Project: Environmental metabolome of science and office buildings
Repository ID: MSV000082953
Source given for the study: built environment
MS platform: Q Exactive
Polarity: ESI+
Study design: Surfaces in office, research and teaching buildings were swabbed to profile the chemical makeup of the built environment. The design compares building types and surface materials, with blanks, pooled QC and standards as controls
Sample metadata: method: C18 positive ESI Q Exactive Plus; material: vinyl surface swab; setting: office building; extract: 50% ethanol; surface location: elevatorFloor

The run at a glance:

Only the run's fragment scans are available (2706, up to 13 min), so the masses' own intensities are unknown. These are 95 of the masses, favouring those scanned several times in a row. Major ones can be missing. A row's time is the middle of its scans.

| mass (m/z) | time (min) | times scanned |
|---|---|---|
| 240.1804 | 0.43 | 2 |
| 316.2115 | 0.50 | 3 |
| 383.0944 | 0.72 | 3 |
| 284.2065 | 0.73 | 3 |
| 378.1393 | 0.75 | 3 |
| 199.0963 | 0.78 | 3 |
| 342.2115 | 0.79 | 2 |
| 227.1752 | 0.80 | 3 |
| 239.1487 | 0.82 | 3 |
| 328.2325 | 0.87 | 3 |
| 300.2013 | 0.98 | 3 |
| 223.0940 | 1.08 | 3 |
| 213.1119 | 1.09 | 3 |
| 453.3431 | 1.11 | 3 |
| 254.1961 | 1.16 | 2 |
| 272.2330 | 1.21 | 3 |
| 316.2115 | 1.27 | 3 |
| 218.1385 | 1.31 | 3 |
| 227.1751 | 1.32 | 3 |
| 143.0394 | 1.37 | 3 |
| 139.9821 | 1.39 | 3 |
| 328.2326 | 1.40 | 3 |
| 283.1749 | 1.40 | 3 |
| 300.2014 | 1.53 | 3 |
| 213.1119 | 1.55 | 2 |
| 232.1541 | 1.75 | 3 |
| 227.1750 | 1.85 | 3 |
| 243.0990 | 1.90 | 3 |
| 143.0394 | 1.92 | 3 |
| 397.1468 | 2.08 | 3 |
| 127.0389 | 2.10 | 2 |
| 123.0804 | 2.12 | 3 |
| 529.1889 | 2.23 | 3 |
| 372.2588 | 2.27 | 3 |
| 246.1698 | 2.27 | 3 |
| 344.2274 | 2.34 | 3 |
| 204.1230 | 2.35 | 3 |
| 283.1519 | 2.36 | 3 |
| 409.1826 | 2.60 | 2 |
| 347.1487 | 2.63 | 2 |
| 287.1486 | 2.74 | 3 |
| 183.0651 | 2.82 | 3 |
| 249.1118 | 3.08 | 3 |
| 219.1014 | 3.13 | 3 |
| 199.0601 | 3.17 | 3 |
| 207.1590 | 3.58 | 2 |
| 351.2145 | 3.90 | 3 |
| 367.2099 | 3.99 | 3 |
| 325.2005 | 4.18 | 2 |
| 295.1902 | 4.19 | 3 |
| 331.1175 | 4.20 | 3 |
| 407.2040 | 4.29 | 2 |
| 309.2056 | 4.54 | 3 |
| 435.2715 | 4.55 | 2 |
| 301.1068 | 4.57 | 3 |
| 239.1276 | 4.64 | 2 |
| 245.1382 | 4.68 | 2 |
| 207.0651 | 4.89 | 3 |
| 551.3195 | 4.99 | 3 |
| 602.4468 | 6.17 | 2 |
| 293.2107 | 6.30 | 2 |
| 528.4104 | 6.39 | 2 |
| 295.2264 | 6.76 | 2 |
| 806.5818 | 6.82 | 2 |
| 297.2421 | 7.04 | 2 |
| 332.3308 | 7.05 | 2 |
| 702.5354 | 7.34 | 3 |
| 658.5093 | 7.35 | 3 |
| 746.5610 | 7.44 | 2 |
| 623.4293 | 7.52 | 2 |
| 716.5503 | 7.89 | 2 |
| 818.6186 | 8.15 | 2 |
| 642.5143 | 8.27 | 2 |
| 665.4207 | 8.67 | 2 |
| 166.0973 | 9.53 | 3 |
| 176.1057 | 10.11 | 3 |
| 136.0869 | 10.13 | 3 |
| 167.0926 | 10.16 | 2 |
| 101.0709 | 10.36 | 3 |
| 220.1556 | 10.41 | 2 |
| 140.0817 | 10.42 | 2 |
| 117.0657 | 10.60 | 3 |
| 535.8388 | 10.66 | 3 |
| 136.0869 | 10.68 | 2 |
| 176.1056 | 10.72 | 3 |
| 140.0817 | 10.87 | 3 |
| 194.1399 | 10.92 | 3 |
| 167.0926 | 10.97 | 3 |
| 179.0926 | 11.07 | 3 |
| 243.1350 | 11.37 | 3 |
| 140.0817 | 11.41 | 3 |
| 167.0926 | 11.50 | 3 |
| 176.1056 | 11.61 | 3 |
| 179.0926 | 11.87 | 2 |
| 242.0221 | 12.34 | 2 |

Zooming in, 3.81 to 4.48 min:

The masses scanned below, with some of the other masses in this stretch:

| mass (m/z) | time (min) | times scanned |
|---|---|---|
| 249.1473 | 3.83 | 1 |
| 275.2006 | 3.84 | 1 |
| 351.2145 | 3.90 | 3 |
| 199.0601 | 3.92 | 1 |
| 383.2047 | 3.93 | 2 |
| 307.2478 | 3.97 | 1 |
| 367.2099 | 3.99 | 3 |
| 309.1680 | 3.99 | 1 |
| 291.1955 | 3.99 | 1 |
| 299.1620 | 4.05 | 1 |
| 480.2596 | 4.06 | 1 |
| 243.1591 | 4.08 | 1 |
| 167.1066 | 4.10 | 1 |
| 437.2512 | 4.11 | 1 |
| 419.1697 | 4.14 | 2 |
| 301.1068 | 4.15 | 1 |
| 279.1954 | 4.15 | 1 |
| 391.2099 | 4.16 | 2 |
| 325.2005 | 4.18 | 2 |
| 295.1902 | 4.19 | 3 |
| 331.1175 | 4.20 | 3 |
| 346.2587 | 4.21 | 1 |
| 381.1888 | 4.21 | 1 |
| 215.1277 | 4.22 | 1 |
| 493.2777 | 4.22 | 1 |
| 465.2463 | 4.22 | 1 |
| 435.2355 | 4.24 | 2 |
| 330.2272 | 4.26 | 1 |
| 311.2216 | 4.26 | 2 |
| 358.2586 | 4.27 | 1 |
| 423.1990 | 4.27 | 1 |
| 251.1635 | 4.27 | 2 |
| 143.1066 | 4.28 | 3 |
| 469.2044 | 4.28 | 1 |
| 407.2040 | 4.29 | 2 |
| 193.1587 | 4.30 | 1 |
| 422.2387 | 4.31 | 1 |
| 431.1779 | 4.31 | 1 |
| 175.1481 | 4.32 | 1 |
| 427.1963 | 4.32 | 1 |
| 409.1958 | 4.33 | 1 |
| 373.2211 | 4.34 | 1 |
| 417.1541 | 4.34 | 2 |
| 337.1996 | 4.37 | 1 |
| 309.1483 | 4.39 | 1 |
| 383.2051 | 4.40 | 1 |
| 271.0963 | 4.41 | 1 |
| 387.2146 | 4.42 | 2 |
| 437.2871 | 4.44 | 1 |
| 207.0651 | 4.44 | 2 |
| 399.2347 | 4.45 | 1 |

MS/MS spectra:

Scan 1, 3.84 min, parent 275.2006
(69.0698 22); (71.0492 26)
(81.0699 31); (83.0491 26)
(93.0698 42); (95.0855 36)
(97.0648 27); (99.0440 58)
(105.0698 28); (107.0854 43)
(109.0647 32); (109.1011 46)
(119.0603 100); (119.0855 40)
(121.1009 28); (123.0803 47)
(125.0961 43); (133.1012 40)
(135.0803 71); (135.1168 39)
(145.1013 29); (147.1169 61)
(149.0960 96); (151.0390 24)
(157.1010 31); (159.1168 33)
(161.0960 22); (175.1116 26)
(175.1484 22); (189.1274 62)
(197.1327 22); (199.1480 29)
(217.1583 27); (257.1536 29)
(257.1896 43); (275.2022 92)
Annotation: Neutral losses: H2O to 257.1896. Low-mass fragments fit 159.1168 C12H15+, 157.1010 C12H13+, 149.0960 C10H13O+, 147.1169 C11H15+, 145.1013 C11H13+, 135.1168 C10H15+, 135.0803 C9H11O+, 133.1012 C10H13+, 125.0961 C8H13O+, 123.0803 C8H11O+, 121.1009 C9H13+, 119.0855 C9H11+, 109.1011 C8H13+, 109.0647 C7H9O+, 107.0854 C8H11+, 105.0698 C8H9+, 99.0440 C5H7O2+, 97.0648 C6H9O+, 95.0855 C7H11+, 93.0698 C7H9+, 83.0491 C5H7O+, 81.0699 C6H9+, 71.0492 C4H7O+, 69.0698 C5H9+. No formula scored well. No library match.

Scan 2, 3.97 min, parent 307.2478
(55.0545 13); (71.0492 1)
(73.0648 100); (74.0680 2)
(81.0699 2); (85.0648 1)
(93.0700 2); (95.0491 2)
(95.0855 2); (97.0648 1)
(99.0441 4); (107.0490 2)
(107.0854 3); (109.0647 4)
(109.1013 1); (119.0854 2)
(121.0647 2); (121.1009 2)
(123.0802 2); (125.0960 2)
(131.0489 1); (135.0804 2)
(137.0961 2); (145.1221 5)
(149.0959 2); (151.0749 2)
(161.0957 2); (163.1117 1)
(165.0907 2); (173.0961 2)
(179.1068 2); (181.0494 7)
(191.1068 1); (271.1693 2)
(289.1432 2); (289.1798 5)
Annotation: The ion is C16H35O5+. (p = 0.92).
Fragment ions:
  55.0545 C4H7+
  73.0648 C4H9O+
  145.1221 C8H17O2+
Possible structures for C16H34O5 [M+H]+ (probability):
  4-[4-[4-(4-hydroxybutoxy)butoxy]butoxy]butan-1-ol, OCCCCOCCCCOCCCCOCCCCO: 12%
  other: 88%

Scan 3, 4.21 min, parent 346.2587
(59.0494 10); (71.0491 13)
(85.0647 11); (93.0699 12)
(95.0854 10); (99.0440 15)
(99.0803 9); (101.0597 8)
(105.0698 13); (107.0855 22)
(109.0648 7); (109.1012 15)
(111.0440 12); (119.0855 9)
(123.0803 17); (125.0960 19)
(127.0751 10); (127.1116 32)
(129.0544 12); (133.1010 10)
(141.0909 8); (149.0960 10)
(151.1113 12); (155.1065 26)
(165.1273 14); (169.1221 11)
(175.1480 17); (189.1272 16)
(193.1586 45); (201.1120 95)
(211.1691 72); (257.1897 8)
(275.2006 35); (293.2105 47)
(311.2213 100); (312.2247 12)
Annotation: C18H36NO5+; most likely C18H32O5 as [M+NH4]+. No structure assigned. (p = 0.90).
Fragment ions:
  59.0494 C3H7O+
  71.0491 C4H7O+
  85.0647 C5H9O+
  93.0699 C7H9+
  95.0854 C7H11+
  99.0440 C5H7O2+
  99.0803 C6H11O+
  101.0597 C5H9O2+
  105.0698 C8H9+
  107.0855 C8H11+
  109.0648 C7H9O+
  109.1012 C8H13+
  111.0440 C6H7O2+
  119.0855 C9H11+
  123.0803 C8H11O+
  125.0960 C8H13O+
  127.0751 C7H11O2+
  127.1116 C8H15O+
  129.0544 C6H9O3+
  133.1010 C10H13+
  141.0909 C8H13O2+
  149.0960 C10H13O+
  151.1113 C10H15O+
  155.1065 C9H15O2+
  165.1273 C11H17O+
  169.1221 C10H17O2+
  175.1480 C13H19+
  189.1272 C13H17O+
  201.1120 C10H17O4+
  211.1691 C13H23O2+
  257.1897 C18H25O+
  275.2006 C18H27O2+
  293.2105 C18H29O3+ (loss of 2 H2O + NH3)
  311.2213 C18H31O4+ (loss of H2O + NH3)

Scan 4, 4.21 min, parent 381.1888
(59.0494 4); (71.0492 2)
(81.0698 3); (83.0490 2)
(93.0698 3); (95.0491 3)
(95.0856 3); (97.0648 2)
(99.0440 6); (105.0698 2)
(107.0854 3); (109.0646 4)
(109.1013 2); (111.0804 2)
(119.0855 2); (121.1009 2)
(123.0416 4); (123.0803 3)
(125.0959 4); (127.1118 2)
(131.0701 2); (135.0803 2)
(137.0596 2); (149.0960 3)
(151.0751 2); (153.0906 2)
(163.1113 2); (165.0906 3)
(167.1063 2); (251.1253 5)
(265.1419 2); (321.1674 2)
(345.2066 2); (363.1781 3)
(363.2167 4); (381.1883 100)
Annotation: Tentative composition C18H30NaO7+. (p = 0.58).
Fragment ions:
  59.0494 C3H7O+
  71.0492 C4H7O+
  81.0698 C6H9+
  83.0490 C5H7O+
  93.0698 C7H9+
  95.0491 C6H7O+
  95.0856 C7H11+
  97.0648 C6H9O+
  99.0440 C5H7O2+
  105.0698 C8H9+
  107.0854 C8H11+
  109.0646 C7H9O+
  109.1013 C8H13+
  111.0804 C7H11O+
  119.0855 C9H11+
  121.1009 C9H13+
  123.0416 C5H8NaO2+
  123.0803 C8H11O+
  125.0959 C8H13O+
  127.1118 C8H15O+
  131.0701 C6H11O3+
  135.0803 C9H11O+
  137.0596 C8H9O2+
  149.0960 C10H13O+
  151.0751 C9H11O2+
  153.0906 C9H13O2+
  163.1113 C11H15O+
  165.0906 C10H13O2+
  167.1063 C10H15O2+
  251.1253 C12H20NaO4+
  321.1674 C16H26NaO5+ (loss of C2H4O2)
  363.1781 C18H28NaO6+ (loss of H2O)
  381.1883 precursor

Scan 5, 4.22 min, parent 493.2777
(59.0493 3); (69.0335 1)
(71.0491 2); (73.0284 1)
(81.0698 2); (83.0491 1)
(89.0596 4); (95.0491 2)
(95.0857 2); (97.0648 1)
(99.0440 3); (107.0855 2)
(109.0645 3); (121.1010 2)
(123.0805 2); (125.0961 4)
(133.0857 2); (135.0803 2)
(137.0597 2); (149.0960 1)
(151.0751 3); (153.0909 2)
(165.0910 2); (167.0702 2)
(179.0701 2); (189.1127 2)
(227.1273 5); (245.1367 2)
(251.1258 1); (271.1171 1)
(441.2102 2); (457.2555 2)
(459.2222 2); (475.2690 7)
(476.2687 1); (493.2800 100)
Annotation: Neutral losses: 2 H2O to 457.2555. Ranked ion formulas (unconfirmed): C27H41O8+, score 0.75. If C27H41O8+: fragment formulas: 475.2690 C27H39O7+, 271.1171 C13H19O6+, 227.1273 C12H19O4+, 189.1127 C9H17O4+, 179.0701 C10H11O3+, 167.0702 C9H11O3+, 165.0910 C10H13O2+, 153.0909 C9H13O2+, 151.0751 C9H11O2+, 149.0960 C10H13O+, 137.0597 C8H9O2+, 135.0803 C9H11O+, 125.0961 C8H13O+, 123.0805 C8H11O+, 121.1010 C9H13+, 109.0645 C7H9O+, 107.0855 C8H11+, 99.0440 C5H7O2+, 97.0648 C6H9O+, 95.0857 C7H11+, 95.0491 C6H7O+, 83.0491 C5H7O+, 81.0698 C6H9+, 73.0284 C3H5O2+, 71.0491 C4H7O+, 69.0335 C4H5O+, 59.0493 C3H7O+. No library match.

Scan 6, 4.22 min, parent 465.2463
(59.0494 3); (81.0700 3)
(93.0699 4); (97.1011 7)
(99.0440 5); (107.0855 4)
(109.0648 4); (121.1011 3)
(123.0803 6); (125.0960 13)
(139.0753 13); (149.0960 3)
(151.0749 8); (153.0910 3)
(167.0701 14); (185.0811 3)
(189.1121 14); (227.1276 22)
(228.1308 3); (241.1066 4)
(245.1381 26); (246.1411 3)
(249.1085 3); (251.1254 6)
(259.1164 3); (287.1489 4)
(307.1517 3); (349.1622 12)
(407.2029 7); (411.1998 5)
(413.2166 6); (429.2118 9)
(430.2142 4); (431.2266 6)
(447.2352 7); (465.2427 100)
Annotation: Neutral losses: H2O to 447.2352. Low-mass fragments fit 167.0701 C9H11O3+, 153.0910 C9H13O2+, 149.0960 C10H13O+, 139.0753 C8H11O2+, 125.0960 C8H13O+, 123.0803 C8H11O+, 121.1011 C9H13+, 109.0648 C7H9O+, 107.0855 C8H11+, 99.0440 C5H7O2+, 97.1011 C7H13+, 93.0699 C7H9+, 81.0700 C6H9+, 59.0494 C3H7O+. Ranked ion formulas (unconfirmed): C23H38NaO8+, score 0.15. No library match.

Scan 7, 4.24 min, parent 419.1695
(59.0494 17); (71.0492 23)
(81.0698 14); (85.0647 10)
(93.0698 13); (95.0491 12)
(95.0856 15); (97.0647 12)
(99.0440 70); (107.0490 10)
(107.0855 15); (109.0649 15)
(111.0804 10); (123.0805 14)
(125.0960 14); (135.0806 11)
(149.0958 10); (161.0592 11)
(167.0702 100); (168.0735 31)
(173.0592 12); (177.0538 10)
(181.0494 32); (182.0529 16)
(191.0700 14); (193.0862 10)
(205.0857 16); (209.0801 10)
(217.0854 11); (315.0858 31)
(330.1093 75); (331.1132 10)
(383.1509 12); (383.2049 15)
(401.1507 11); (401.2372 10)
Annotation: Tentatively syringaresinol, COc1cc(C2OCC3C(c4cc(OC)c(O)c(OC)c4)OCC23)cc(OC)c1O (C22H26O8, [M+H]+). (p = 0.60).
Fragment ions:
  59.0494 C3H7O+
  71.0492 C4H7O+
  81.0698 C6H9+
  85.0647 C5H9O+
  93.0698 C7H9+
  95.0491 C6H7O+
  95.0856 C7H11+
  97.0647 C6H9O+
  99.0440 C5H7O2+
  107.0490 C7H7O+
  107.0855 C8H11+
  109.0649 C7H9O+
  111.0804 C7H11O+
  123.0805 C8H11O+
  125.0960 C8H13O+
  135.0806 C9H11O+
  149.0958 C10H13O+
  161.0592 C10H9O2+
  167.0702 C9H11O3+
  173.0592 C11H9O2+
  177.0538 C10H9O3+
  181.0494 C9H9O4+
  191.0700 C11H11O3+
  193.0862 C11H13O3+
  205.0857 C12H13O3+
  209.0801 C11H13O4+
  217.0854 C13H13O3+
  315.0858 C17H15O6+
  330.1093 C18H18O6+•
Possible structures for C22H26O8 [M+H]+ (probability):
  syringaresinol, COc1cc(C2OCC3C(c4cc(OC)c(O)c(OC)c4)OCC23)cc(OC)c1O: 60%
  COc1cc(O)cc(OC)c1C1OCC2C(c3c(OC)cc(O)cc3OC)OCC12: 3%
  other: 37%

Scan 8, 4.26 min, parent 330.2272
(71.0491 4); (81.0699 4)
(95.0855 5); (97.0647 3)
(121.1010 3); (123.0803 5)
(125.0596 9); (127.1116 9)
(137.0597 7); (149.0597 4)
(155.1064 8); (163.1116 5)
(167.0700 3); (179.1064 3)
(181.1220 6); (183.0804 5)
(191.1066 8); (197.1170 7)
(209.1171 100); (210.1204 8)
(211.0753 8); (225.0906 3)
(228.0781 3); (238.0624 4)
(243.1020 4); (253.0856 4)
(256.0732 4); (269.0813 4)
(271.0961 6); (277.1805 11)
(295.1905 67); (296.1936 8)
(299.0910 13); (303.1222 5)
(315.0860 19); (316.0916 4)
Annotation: C17H32NO5+; most likely C17H28O5 as [M+NH4]+. No structure assigned. Some main peaks are unassigned, so the spectrum may be mixed.

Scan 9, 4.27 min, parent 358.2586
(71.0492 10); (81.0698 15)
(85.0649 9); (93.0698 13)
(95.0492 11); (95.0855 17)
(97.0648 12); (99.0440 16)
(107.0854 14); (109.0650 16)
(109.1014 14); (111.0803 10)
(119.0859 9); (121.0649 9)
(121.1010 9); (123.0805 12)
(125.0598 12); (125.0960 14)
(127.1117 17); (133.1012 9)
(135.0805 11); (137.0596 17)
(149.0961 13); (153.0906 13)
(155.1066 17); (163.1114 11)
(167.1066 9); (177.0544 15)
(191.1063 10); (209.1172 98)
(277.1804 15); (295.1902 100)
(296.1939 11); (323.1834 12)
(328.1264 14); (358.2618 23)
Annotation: C19H36NO5+; most likely C19H32O5 as [M+NH4]+. No structure assigned. A better scan would help confirm this. (p = 0.88).
Fragment ions:
  71.0492 C4H7O+
  81.0698 C6H9+
  85.0649 C5H9O+
  93.0698 C7H9+
  95.0492 C6H7O+
  95.0855 C7H11+
  97.0648 C6H9O+
  99.0440 C5H7O2+
  107.0854 C8H11+
  109.0650 C7H9O+
  109.1014 C8H13+
  111.0803 C7H11O+
  119.0859 C9H11+
  121.0649 C8H9O+
  121.1010 C9H13+
  123.0805 C8H11O+
  125.0598 C7H9O2+
  125.0960 C8H13O+
  127.1117 C8H15O+
  133.1012 C10H13+
  135.0805 C9H11O+
  137.0596 C8H9O2+
  149.0961 C10H13O+
  153.0906 C9H13O2+
  155.1066 C9H15O2+
  163.1114 C11H15O+
  167.1066 C10H15O2+
  177.0544 C10H9O3+
  191.1063 C12H15O2+
  277.1804 C17H25O3+
  295.1902 C17H27O4+
  358.2618 precursor

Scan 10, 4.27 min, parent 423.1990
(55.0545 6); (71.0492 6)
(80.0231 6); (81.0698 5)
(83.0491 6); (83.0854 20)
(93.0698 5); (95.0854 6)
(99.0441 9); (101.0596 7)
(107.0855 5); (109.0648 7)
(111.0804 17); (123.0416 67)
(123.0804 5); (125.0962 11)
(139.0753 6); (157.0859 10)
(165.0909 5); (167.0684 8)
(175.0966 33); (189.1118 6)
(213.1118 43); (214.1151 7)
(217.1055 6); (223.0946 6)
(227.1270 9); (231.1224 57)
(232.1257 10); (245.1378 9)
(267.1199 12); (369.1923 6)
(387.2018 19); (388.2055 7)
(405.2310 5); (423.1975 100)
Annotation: Low-mass fragments fit 165.0909 C10H13O2+, 157.0859 C8H13O3+, 139.0753 C8H11O2+, 125.0962 C8H13O+, 123.0804 C8H11O+, 111.0804 C7H11O+, 109.0648 C7H9O+, 107.0855 C8H11+, 101.0596 C5H9O2+, 99.0441 C5H7O2+, 95.0854 C7H11+, 93.0698 C7H9+, 83.0854 C6H11+, 83.0491 C5H7O+, 81.0698 C6H9+, 71.0492 C4H7O+, 55.0545 C4H7+. Ranked ion formulas (unconfirmed): C20H32NaO8+, score 0.12. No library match.

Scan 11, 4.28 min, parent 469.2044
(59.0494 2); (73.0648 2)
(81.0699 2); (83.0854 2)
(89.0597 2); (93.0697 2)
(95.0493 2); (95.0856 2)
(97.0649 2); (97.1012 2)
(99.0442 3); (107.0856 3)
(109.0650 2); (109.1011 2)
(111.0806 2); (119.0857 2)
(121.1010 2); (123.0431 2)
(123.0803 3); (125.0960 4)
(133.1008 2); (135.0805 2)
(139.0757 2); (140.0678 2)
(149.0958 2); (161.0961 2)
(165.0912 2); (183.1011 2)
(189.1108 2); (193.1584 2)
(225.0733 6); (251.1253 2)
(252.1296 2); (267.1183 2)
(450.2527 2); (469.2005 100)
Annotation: Low-mass fragments fit 165.0912 C10H13O2+, 149.0958 C10H13O+, 139.0757 C8H11O2+, 135.0805 C9H11O+, 133.1008 C10H13+, 125.0960 C8H13O+, 123.0803 C8H11O+, 121.1010 C9H13+, 119.0857 C9H11+, 111.0806 C7H11O+, 109.1011 C8H13+, 109.0650 C7H9O+, 107.0856 C8H11+, 99.0442 C5H7O2+, 97.1012 C7H13+, 97.0649 C6H9O+, 95.0856 C7H11+, 95.0493 C6H7O+, 93.0697 C7H9+, 89.0597 C4H9O2+, 83.0854 C6H11+, 81.0699 C6H9+, 73.0648 C4H9O+, 59.0494 C3H7O+. Often a marker: 89.0597 (polyethylene glycol unit); isomers are possible. Ranked ion formulas (unconfirmed): C21H34NaO10+, score 0.26. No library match.

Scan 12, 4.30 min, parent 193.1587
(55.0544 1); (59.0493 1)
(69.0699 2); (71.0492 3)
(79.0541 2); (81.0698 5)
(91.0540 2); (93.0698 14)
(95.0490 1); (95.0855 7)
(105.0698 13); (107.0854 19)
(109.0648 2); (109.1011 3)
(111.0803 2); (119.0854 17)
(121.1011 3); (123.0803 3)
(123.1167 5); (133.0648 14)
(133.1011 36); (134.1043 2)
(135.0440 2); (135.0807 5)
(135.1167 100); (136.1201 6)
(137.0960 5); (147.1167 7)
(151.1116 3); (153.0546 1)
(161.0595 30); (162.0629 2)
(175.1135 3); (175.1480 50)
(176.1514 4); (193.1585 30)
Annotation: C13H21O+; most likely C13H20O as [M+H]+. No structure assigned. (p = 0.80).
Fragment ions:
  81.0698 C6H9+
  93.0698 C7H9+
  95.0855 C7H11+ (loss of C6H10O)
  105.0698 C8H9+ (loss of C5H12O)
  107.0854 C8H11+ (loss of C5H10O)
  119.0854 C9H11+ (loss of C4H10O)
  123.1167 C9H15+ (loss of C4H6O)
  133.1011 C10H13+ (loss of C3H8O)
  135.0807 C9H11O+ (loss of C4H10)
  135.1167 C10H15+ (loss of C3H6O)
  137.0960 C9H13O+ (loss of C4H8)
  147.1167 C11H15+ (loss of C2H6O)
  175.1480 C13H19+ (loss of H2O)
  193.1585 precursor

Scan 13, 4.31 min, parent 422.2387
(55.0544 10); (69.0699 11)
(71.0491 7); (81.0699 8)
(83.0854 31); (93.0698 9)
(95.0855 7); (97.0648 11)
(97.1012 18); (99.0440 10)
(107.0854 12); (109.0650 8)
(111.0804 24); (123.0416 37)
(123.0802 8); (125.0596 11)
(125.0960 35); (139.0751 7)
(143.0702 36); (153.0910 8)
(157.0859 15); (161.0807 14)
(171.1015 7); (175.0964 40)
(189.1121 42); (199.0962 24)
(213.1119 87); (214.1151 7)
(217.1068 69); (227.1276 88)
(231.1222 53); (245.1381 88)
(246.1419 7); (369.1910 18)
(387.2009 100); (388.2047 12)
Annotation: Tentative composition C19H36NO9+.
Fragment ions:
  55.0544 C4H7+
  69.0699 C5H9+
  71.0491 C4H7O+
  81.0699 C6H9+
  83.0854 C6H11+
  93.0698 C7H9+
  95.0855 C7H11+
  97.0648 C6H9O+
  97.1012 C7H13+
  99.0440 C5H7O2+
  107.0854 C8H11+
  109.0650 C7H9O+
  111.0804 C7H11O+
  123.0802 C8H11O+
  125.0596 C7H9O2+
  125.0960 C8H13O+
  139.0751 C8H11O2+
  143.0702 C7H11O3+
  153.0910 C9H13O2+
  157.0859 C8H13O3+
  161.0807 C7H13O4+
  171.1015 C9H15O3+
  175.0964 C8H15O4+
  189.1121 C9H17O4+
  199.0962 C10H15O4+
  213.1119 C11H17O4+
  217.1068 C10H17O5+
  227.1276 C12H19O4+
  231.1222 C11H19O5+
  245.1381 C12H21O5+
  369.1910 C19H29O7+ (loss of 2 H2O + NH3)
  387.2009 C19H31O8+ (loss of H2O + NH3)

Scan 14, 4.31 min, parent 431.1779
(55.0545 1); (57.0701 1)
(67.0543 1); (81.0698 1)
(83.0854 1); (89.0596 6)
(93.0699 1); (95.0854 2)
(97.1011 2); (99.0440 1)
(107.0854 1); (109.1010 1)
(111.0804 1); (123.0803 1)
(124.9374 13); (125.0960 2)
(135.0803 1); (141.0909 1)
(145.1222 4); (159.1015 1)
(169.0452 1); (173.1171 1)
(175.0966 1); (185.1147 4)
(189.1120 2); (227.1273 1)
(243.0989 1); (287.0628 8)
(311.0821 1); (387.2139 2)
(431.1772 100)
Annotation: Tentative composition C26H27N2O2S+. The call may need more than this one scan. (p = 0.51).
Fragment ions:
  55.0545 C4H7+
  57.0701 C4H9+
  67.0543 C5H7+
  81.0698 C6H9+
  83.0854 C6H11+
  93.0699 C7H9+
  95.0854 C7H11+
  97.1011 C7H13+
  99.0440 C5H7O2+
  107.0854 C8H11+
  109.1010 C8H13+
  111.0804 C7H11O+
  123.0803 C8H11O+
  125.0960 C8H13O+
  141.0909 C8H13O2+
  145.1222 C8H17O2+
  287.0628 C18H11N2S+
  311.0821 C20H11N2O2+
  431.1772 precursor
Possible structures for C26H26N2O2S [M+H]+ (probability):
  CC(C)(C)c1ccc2oc(-c3ccc(-c4nc5cc(C(C)(C)C)ccc5o4)s3)nc2c1: 26%
  other: 74%

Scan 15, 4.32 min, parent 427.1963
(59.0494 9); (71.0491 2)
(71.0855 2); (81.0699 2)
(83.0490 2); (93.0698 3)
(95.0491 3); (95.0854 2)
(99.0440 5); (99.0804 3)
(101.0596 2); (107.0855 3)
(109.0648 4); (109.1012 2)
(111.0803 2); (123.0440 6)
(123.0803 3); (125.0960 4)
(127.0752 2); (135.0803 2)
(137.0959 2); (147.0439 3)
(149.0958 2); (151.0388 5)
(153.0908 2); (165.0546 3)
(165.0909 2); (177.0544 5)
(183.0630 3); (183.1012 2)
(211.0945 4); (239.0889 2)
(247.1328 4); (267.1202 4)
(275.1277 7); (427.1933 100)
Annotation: Neutral losses: C6H12O6 to 247.1328. Low-mass fragments fit 165.0909 C10H13O2+, 153.0908 C9H13O2+, 149.0958 C10H13O+, 137.0959 C9H13O+, 135.0803 C9H11O+, 127.0752 C7H11O2+, 125.0960 C8H13O+, 123.0803 C8H11O+, 123.0440 C7H7O2+, 111.0803 C7H11O+, 109.1012 C8H13+, 109.0648 C7H9O+, 107.0855 C8H11+, 101.0596 C5H9O2+, 99.0804 C6H11O+, 99.0440 C5H7O2+, 95.0854 C7H11+, 95.0491 C6H7O+, 93.0698 C7H9+, 83.0490 C5H7O+, 81.0699 C6H9+, 71.0855 C5H11+, 71.0491 C4H7O+, 59.0494 C3H7O+. No formula scored well. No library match.

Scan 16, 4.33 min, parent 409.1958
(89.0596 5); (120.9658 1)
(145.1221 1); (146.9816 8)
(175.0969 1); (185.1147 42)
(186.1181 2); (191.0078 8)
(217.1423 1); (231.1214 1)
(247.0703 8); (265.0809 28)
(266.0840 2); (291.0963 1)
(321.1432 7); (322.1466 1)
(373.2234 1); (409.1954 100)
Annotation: Tentatively bis[2-(2-butoxyethoxy)ethyl] hydrogen phosphate, CCCCOCCOCCOP(=O)(O)OCCOCCOCCCC (C16H35O8P, [M+Na]+). (p = 0.69).
Fragment ions:
  89.0596 C4H9O2+
  146.9816 C2H5NaO4P+
  185.1147 C8H18NaO3+
  191.0078 C4H9NaO5P+
  247.0703 C8H17NaO5P+
  265.0809 C8H19NaO6P+
  321.1432 C12H27NaO6P+ (loss of C4H8O2)
  409.1954 precursor
Possible structures for C16H35O8P [M+Na]+ (probability):
  bis[2-(2-butoxyethoxy)ethyl] hydrogen phosphate, CCCCOCCOCCOP(=O)(O)OCCOCCOCCCC: 69%
  other: 31%

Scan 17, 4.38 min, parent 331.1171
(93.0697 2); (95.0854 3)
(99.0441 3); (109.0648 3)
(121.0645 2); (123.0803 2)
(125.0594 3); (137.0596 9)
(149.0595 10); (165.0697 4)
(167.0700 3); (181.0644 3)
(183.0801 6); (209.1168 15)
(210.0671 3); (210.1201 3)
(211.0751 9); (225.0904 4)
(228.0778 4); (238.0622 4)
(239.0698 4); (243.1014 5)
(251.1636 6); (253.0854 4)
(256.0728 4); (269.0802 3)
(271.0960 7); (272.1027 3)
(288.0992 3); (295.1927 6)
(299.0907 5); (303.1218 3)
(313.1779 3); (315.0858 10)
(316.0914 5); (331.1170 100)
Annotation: Tentative composition C18H19O6+. (p = 0.88).
Fragment ions:
  93.0697 C7H9+
  95.0854 C7H11+
  99.0441 C5H7O2+
  109.0648 C7H9O+
  121.0645 C8H9O+
  123.0803 C8H11O+
  125.0594 C7H9O2+
  137.0596 C8H9O2+
  149.0595 C9H9O2+
  165.0697 C13H9+
  167.0700 C9H11O3+
  181.0644 C13H9O+
  183.0801 C13H11O+
  210.0671 C14H10O2+•
  211.0751 C14H11O2+
  225.0904 C15H13O2+
  228.0778 C14H12O3+•
  238.0622 C15H10O3+•
  239.0698 C15H11O3+ (loss of C3H8O3)
  243.1014 C15H15O3+ (loss of C3H4O3)
  253.0854 C16H13O3+ (loss of C2H6O3)
  256.0728 C15H12O4+•
  269.0802 C16H13O4+ (loss of C2H6O2)
  271.0960 C16H15O4+ (loss of C2H4O2)
  288.0992 C16H16O5+•
  299.0907 C17H15O5+ (loss of CH4O)
  303.1218 C17H19O5+ (loss of CO)
  315.0858 C17H15O6+ (loss of CH4)
  331.1170 precursor

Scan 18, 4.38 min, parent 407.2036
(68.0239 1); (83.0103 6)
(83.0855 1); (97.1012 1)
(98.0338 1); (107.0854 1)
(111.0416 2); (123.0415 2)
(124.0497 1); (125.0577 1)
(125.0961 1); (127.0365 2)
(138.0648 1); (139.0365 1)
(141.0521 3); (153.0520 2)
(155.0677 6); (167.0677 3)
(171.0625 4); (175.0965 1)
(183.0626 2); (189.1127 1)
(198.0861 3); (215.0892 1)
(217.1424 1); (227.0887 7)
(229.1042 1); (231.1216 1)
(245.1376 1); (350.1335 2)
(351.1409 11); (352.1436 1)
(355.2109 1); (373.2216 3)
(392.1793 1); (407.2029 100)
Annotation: C20H32NaO7+; most likely C20H32O7 as [M+Na]+. No structure assigned. (p = 0.97).
Fragment ions:
  83.0103 C2H4NaO2+
  83.0855 C6H11+
  97.1012 C7H13+
  107.0854 C8H11+
  111.0416 C4H8NaO2+
  123.0415 C5H8NaO2+
  125.0577 C5H10NaO2+
  125.0961 C8H13O+
  127.0365 C4H8NaO3+
  139.0365 C5H8NaO3+
  141.0521 C5H10NaO3+
  153.0520 C6H10NaO3+
  155.0677 C6H12NaO3+
  167.0677 C7H12NaO3+
  171.0625 C6H12NaO4+
  175.0965 C8H15O4+
  183.0626 C7H12NaO4+
  189.1127 C9H17O4+
  215.0892 C8H16NaO5+
  217.1424 C11H21O4+
  227.0887 C9H16NaO5+
  229.1042 C9H18NaO5+
  231.1216 C11H19O5+
  245.1376 C12H21O5+
  350.1335 C16H23NaO7+•
  351.1409 C16H24NaO7+ (loss of C4H8)
  355.2109 C19H31O6+ (loss of CHNaO)
  407.2029 precursor

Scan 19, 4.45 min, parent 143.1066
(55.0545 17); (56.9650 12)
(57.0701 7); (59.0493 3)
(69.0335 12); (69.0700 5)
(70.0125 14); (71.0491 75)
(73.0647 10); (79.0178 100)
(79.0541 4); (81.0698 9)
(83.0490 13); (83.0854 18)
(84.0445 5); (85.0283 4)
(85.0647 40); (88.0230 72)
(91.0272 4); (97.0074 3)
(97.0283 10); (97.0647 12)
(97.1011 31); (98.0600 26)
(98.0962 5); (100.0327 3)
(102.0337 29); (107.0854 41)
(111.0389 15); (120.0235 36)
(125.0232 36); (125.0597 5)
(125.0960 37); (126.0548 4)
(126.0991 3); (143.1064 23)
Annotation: C8H15O2+; most likely C8H14O2 as [M+H]+. No structure assigned.

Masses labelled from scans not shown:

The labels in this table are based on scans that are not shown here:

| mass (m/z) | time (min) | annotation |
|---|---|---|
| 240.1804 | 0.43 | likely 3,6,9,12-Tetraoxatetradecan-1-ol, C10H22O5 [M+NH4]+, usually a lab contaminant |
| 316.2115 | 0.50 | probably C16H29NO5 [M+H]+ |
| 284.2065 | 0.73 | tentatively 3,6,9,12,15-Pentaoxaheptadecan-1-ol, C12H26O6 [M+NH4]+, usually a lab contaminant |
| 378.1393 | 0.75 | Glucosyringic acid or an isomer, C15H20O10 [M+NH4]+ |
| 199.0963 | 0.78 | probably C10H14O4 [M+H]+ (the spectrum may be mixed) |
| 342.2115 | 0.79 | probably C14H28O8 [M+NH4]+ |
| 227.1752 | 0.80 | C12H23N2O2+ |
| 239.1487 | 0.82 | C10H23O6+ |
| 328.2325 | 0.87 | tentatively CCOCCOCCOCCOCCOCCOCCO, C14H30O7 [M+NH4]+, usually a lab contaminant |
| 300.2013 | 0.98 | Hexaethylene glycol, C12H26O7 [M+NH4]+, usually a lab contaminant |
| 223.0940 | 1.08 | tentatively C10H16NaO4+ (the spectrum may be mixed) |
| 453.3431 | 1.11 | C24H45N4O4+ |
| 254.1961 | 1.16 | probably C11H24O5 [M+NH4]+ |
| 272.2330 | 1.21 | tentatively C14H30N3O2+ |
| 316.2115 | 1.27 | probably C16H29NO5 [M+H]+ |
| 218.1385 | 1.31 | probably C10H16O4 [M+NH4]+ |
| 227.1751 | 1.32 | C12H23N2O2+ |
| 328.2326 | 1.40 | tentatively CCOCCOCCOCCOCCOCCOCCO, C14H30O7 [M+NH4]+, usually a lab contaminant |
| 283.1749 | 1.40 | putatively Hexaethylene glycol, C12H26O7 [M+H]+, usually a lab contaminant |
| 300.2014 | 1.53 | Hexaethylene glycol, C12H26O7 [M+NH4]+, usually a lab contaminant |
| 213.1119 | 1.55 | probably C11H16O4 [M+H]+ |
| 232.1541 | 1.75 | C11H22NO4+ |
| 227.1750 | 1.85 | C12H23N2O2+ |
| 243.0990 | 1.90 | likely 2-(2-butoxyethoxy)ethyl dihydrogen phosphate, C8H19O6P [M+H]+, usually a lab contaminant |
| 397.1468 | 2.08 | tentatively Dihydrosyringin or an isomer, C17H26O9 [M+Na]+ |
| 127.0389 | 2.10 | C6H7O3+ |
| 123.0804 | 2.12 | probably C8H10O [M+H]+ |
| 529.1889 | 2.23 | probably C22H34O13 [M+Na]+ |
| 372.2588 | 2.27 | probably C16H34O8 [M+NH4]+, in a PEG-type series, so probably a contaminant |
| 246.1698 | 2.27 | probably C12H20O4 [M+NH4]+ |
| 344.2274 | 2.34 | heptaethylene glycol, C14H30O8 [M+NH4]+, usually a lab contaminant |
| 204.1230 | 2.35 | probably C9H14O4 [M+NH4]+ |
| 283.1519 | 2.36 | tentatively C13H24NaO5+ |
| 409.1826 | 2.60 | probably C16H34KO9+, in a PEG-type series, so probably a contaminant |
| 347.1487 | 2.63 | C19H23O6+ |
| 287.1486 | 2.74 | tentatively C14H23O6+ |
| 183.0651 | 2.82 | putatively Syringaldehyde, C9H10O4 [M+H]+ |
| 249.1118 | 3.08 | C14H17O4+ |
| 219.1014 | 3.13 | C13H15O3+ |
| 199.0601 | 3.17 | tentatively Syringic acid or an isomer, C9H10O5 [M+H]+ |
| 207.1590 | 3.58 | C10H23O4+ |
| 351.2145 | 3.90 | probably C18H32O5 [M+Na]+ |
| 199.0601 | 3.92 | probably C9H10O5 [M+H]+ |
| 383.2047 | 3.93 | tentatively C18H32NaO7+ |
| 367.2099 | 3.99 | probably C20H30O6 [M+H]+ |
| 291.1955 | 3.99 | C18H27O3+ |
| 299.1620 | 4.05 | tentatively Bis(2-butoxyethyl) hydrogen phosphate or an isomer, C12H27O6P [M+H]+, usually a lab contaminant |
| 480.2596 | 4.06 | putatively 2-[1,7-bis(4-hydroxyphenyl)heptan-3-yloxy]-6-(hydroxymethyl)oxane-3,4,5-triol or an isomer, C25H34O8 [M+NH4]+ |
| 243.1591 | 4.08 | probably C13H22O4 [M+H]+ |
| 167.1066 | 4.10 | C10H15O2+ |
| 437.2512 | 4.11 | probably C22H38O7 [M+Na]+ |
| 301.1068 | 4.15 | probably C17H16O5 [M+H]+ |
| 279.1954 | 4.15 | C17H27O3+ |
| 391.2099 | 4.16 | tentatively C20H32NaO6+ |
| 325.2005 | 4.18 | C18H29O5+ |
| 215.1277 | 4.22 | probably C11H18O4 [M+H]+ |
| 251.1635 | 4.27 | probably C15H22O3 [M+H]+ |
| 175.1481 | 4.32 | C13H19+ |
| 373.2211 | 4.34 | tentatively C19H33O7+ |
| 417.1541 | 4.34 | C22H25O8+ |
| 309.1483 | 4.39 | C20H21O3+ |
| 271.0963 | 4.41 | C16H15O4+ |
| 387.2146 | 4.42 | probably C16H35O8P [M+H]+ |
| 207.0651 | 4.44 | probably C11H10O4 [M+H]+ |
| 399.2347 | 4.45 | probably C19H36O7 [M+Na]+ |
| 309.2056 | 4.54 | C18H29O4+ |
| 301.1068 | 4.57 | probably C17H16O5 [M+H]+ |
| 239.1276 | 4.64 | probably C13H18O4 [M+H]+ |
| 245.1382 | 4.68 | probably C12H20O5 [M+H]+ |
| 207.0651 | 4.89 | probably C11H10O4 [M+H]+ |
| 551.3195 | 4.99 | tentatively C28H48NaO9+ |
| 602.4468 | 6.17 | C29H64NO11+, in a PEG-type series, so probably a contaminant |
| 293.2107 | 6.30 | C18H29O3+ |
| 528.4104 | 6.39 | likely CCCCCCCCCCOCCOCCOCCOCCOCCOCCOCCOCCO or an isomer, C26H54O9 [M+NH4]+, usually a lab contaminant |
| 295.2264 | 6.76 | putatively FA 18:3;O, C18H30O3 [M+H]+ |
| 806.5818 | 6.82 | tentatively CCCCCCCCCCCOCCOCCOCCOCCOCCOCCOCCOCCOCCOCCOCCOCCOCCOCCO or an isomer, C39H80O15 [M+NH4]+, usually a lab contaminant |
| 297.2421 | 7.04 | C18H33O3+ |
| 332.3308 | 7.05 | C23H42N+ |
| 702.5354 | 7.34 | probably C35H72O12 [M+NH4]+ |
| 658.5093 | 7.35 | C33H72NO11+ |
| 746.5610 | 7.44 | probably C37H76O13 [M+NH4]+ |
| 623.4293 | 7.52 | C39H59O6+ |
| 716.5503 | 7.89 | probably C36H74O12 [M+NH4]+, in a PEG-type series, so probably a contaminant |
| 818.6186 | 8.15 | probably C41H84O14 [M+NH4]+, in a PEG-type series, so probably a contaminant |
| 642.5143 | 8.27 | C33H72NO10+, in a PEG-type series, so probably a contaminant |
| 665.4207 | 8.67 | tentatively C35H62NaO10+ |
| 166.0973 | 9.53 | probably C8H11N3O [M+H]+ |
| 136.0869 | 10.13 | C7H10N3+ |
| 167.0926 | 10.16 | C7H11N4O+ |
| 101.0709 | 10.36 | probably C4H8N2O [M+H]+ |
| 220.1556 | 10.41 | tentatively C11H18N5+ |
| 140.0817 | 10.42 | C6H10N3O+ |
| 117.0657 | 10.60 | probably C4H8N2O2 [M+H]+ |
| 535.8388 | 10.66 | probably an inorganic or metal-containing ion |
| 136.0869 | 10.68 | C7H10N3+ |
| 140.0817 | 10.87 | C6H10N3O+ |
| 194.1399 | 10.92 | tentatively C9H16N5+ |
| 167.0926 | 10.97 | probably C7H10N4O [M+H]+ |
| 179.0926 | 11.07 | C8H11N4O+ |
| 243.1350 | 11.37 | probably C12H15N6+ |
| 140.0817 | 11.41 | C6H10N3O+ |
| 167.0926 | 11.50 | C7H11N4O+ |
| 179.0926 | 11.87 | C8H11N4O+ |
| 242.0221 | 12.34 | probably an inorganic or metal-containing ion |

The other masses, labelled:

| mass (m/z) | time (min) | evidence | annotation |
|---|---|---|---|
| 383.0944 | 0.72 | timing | probably [M+Na]+ of the molecule that gives 378.1393 (Glucosyringic acid or an isomer) |
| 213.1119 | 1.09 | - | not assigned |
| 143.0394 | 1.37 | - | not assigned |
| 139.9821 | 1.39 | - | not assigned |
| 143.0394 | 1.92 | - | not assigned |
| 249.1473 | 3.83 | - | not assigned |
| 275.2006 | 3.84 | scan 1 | not assigned |
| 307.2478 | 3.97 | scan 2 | C16H35O5+ |
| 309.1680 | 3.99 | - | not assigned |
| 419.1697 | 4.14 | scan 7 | tentatively syringaresinol, C22H26O8 [M+H]+ |
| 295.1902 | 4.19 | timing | probably [M+H-H2O]+ of the molecule that gives 330.2272 (C17H28O5) |
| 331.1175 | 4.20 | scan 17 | tentatively C18H19O6+ |
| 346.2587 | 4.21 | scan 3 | probably C18H32O5 [M+NH4]+ |
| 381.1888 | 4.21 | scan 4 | tentatively C18H30NaO7+ |
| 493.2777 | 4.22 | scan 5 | not assigned |
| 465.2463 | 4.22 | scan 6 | not assigned |
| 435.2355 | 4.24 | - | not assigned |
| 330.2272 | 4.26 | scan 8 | probably C17H28O5 [M+NH4]+ (the spectrum may be mixed) |
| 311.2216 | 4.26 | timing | probably [M+H-H2O]+ of the molecule that gives 346.2587 (C18H32O5) |
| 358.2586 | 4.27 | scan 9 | probably C19H32O5 [M+NH4]+ |
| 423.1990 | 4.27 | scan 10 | not assigned |
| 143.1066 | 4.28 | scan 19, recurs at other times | probably C8H14O2 [M+H]+ (perhaps background, or a peak's tail) |
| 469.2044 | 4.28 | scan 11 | not assigned |
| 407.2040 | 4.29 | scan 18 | probably C20H32O7 [M+Na]+ |
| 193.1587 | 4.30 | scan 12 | probably C13H20O [M+H]+ |
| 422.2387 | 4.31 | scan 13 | tentatively C19H36NO9+ |
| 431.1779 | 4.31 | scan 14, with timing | tentatively C26H27N2O2S+, though it may just be [M+2Na-H]+ of the molecule that gives 409.1958 (C16H35O8P), usually a lab contaminant |
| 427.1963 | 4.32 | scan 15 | not assigned |
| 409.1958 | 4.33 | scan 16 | tentatively bis[2-(2-butoxyethoxy)ethyl] hydrogen phosphate, C16H35O8P [M+Na]+, usually a lab contaminant |
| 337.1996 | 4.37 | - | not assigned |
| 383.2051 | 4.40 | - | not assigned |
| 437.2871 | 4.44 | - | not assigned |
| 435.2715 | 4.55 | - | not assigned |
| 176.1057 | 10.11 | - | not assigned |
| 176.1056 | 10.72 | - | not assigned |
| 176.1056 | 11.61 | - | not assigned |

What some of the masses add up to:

- At 0.75 min, 2 masses probably come from one molecule, Glucosyringic acid or an isomer (C15H20O10): 378.1393 [M+NH4]+ and 383.0944 [M+Na]+.
- At 4.21 min, 2 masses probably come from one molecule, C18H32O5: 346.2587 [M+NH4]+ and 311.2216 [M+H-H2O]+.
- At 4.26 min, 2 masses probably come from one molecule, C17H28O5: 330.2272 [M+NH4]+ and 295.1902 [M+H-H2O]+.